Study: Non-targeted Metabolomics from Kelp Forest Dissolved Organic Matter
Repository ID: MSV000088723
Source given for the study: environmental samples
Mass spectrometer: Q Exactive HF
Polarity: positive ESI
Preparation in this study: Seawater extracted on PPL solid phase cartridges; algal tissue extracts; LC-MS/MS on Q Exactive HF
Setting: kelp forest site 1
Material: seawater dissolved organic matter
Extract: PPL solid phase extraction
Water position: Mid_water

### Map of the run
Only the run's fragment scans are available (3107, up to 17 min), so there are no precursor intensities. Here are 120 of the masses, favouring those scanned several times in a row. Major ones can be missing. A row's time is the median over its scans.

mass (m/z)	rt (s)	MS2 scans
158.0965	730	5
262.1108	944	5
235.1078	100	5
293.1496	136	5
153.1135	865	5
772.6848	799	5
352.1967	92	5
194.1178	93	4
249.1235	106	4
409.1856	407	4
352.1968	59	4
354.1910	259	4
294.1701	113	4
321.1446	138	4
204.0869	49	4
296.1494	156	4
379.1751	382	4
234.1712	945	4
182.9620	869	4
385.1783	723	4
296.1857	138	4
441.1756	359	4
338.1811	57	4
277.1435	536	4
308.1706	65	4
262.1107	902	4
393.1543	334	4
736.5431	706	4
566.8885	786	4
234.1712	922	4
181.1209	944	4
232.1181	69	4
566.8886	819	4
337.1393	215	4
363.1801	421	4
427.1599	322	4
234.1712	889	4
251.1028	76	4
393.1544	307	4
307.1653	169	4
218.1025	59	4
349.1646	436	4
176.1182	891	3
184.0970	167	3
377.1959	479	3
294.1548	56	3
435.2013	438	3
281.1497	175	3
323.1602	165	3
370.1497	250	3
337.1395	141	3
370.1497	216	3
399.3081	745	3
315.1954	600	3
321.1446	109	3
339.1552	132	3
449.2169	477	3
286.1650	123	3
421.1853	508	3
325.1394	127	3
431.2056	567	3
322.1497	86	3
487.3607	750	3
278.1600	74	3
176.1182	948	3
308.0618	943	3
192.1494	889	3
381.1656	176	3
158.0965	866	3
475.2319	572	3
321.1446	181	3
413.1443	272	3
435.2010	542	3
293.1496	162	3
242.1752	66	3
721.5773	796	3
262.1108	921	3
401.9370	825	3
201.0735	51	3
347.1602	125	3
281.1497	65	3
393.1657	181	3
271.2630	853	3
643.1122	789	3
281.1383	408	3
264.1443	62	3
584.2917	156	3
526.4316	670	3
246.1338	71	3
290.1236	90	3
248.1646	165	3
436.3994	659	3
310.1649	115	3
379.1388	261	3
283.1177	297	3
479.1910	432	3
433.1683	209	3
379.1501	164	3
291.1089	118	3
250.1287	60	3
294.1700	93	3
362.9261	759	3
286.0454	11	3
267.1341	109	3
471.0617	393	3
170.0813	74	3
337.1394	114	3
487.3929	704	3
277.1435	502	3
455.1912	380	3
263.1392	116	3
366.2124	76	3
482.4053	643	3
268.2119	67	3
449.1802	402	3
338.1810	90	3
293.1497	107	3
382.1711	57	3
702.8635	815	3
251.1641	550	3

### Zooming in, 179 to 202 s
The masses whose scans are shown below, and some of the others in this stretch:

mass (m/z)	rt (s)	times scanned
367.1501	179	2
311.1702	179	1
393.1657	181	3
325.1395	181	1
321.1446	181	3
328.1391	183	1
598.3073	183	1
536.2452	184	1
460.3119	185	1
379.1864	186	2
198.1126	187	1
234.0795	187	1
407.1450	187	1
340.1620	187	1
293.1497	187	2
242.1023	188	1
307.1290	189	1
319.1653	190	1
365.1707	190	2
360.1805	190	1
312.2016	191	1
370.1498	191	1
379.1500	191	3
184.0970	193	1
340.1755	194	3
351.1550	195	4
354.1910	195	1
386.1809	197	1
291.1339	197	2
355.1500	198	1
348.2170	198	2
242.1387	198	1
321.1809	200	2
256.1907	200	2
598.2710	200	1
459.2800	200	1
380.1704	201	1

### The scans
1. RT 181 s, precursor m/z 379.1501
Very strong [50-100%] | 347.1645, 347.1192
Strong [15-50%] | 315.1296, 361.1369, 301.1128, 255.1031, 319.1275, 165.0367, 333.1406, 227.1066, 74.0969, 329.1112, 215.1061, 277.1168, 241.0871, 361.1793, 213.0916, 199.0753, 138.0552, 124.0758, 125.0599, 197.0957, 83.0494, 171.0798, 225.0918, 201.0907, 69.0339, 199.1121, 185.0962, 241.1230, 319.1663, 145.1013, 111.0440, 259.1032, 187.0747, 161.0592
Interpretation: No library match. No confident formula. Small ions: 138.0552 C7H8NO2+, 125.0599 C7H9O2+, 124.0758 C7H10NO+, 83.0494 C5H7O+, 74.0969 C4H12N+.

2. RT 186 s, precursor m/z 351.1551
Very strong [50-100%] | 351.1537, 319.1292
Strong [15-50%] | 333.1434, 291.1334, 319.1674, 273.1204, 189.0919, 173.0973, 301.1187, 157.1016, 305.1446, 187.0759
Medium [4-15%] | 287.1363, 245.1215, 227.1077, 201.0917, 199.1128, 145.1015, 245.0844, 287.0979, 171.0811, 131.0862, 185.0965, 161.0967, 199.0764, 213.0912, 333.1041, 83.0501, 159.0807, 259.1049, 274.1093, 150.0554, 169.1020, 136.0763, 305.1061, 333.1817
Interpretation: Best ion formula, uncertain: C17H23N2O6+. A better scan would help confirm this. (p = 0.86)

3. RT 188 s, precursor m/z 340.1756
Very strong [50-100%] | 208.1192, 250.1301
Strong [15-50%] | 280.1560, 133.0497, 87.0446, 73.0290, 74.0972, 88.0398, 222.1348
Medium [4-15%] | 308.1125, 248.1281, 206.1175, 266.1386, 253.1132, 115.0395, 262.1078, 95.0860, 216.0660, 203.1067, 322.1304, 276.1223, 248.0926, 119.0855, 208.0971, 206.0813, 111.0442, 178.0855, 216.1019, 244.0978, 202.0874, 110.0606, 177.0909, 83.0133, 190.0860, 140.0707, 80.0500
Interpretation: The ion is C17H26NO6+. (p = 0.99)

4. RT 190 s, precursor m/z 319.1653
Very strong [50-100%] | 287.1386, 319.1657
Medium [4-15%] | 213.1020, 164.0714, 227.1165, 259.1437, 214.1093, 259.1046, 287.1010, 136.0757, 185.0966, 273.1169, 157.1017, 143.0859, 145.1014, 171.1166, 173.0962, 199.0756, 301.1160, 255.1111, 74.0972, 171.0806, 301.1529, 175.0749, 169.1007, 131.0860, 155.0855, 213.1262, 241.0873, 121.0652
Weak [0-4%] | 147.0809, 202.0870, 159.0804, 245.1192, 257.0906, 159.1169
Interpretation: C17H23N2O4+; most likely C17H22N2O4 as [M+H]+. No structure assigned. (p = 0.82)

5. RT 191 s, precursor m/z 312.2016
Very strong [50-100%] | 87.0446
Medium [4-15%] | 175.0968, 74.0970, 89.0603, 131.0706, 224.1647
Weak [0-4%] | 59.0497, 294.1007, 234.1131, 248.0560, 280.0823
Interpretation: C13H30NO7+; most likely C13H26O7 as [M+NH4]+. No structure assigned. (p = 0.97)

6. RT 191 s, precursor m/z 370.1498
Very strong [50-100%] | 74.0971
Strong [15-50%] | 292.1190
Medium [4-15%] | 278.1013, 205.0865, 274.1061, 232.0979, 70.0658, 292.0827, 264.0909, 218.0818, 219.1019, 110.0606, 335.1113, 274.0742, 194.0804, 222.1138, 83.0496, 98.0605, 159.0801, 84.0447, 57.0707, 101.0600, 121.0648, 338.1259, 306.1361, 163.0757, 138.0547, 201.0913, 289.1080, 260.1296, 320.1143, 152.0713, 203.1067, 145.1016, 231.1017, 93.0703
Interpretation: Best ion formula, uncertain: C17H24NO8+. (p = 0.66)

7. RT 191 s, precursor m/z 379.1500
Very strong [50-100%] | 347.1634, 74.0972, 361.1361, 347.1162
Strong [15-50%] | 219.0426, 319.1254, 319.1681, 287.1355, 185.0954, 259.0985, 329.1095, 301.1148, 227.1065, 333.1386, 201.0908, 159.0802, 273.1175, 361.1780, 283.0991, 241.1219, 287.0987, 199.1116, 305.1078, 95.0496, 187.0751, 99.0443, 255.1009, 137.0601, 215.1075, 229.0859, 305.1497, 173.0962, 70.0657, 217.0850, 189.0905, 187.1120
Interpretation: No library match. No confident formula. Losses from the precursor: C2H2O3 to 305.1497. Small ions: 159.0802 C11H11O+, 137.0601 C8H9O2+, 99.0443 C5H7O2+, 95.0496 C6H7O+, 70.0657 C4H8N+. Commonly read as 70.0657 (proline immonium), though other structures fit.

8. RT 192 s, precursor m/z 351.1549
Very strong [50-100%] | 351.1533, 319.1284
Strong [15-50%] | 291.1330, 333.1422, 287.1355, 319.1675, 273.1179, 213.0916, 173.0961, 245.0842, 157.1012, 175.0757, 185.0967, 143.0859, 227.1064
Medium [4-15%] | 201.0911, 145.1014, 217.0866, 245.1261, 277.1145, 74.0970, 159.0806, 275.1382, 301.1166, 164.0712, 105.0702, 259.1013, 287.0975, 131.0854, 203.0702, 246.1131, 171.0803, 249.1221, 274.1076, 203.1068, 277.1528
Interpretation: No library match. No confident formula. Losses from the precursor: CH4O to 319.1284. Small ions: 157.1012 C12H13+, 145.1014 C11H13+, 143.0859 C11H11+, 105.0702 C8H9+, 74.0970 C4H12N+.

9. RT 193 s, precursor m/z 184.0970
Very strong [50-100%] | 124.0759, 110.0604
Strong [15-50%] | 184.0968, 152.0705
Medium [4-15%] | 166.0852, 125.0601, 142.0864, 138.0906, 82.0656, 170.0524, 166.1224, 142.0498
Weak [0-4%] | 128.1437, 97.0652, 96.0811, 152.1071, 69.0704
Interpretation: C9H14NO3+; most likely C9H13NO3 as [M+H]+. No structure assigned. (p = 0.79)

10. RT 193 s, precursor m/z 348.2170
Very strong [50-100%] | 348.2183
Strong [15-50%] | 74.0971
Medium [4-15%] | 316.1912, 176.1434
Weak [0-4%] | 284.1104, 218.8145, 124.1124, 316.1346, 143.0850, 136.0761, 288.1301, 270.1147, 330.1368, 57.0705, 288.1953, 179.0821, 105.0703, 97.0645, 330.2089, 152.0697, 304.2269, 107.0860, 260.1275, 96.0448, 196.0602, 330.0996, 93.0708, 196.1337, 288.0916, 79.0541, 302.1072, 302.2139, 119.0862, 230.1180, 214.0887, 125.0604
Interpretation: The ion is C20H30NO4+. (p = 0.99)

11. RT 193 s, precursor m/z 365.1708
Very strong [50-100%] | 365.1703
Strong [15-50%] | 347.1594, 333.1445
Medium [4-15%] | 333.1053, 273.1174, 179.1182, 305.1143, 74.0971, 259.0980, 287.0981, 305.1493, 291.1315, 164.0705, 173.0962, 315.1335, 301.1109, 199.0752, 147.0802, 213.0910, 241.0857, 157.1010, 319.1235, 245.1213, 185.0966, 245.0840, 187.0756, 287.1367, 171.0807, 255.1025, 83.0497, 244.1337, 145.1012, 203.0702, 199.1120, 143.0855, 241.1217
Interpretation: Best ion formula, uncertain: C18H25N2O6+. (p = 0.86)

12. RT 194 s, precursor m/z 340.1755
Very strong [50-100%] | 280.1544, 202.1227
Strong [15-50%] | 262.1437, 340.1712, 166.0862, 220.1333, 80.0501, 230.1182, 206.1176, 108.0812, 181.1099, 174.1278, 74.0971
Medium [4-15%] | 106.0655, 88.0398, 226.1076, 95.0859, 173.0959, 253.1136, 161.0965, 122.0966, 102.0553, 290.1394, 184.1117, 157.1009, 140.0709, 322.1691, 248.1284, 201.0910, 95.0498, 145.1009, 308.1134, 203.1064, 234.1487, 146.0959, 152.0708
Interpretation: C17H26NO6+; most likely C17H25NO6 as [M+H]+. No structure assigned. (p = 0.92)

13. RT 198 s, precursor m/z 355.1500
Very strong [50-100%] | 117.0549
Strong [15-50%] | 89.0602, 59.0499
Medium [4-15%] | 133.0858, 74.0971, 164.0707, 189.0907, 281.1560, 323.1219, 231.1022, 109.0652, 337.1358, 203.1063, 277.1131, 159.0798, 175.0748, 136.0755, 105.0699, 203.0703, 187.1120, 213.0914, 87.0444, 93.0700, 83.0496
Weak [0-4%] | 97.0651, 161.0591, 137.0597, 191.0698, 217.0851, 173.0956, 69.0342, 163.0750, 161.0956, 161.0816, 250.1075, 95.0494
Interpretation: Best ion formula, uncertain: C16H23N2O7+. (p = 0.57)

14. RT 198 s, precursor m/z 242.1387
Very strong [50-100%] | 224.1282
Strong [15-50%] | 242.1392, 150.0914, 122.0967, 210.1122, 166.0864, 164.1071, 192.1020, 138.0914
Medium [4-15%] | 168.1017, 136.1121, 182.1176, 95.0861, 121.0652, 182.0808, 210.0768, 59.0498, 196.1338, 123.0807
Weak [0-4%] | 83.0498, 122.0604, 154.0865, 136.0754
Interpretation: C12H20NO4+; most likely C12H19NO4 as [M+H]+. No structure assigned. (p = 0.91)

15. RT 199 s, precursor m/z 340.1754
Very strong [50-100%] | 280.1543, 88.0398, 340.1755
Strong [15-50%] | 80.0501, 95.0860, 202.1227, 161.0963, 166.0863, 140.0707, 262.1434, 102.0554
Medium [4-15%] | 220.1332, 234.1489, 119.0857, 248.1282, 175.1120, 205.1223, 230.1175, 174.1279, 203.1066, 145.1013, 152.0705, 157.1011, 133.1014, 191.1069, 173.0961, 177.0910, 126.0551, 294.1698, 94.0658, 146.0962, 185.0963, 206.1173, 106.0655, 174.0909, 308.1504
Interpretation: C17H26NO6+; most likely C17H25NO6 as [M+H]+. No structure assigned. (p = 0.90)

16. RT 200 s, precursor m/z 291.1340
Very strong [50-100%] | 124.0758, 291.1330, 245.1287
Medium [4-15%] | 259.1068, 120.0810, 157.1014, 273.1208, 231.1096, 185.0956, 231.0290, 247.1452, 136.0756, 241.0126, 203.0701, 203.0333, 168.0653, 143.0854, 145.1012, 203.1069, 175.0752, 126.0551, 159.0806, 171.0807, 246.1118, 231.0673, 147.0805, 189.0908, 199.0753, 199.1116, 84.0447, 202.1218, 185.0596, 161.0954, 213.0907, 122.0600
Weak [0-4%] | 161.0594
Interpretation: The ion is C15H19N2O4+. (p = 0.97)

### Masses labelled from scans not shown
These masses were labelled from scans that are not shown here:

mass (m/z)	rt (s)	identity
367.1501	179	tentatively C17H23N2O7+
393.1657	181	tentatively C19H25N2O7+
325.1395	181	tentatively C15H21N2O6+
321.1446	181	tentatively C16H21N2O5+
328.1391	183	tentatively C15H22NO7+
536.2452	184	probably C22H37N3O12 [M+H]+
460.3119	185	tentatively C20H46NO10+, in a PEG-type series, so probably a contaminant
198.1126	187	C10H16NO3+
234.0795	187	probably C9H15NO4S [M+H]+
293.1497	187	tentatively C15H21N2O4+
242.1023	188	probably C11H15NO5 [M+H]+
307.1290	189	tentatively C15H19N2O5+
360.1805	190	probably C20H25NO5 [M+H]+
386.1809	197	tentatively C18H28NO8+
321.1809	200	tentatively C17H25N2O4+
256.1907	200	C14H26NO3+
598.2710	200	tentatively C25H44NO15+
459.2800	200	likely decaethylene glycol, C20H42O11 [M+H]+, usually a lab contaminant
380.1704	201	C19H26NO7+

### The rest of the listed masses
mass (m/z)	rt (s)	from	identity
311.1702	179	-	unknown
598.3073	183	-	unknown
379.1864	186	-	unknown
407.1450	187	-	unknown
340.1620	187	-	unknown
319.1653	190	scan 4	probably C17H22N2O4 [M+H]+
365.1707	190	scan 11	tentatively C18H25N2O6+
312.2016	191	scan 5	probably C13H26O7 [M+NH4]+
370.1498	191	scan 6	tentatively C17H24NO8+
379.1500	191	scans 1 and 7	unknown
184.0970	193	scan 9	probably C9H13NO3 [M+H]+
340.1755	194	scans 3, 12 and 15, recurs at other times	probably C17H25NO6 [M+H]+ (perhaps background, or a peak's tail)
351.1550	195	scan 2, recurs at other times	tentatively C17H23N2O6+ (perhaps background, or a peak's tail)
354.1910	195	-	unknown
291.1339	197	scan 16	C15H19N2O4+
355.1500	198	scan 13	tentatively C16H23N2O7+
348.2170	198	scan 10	C20H30NO4+
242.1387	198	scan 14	probably C12H19NO4 [M+H]+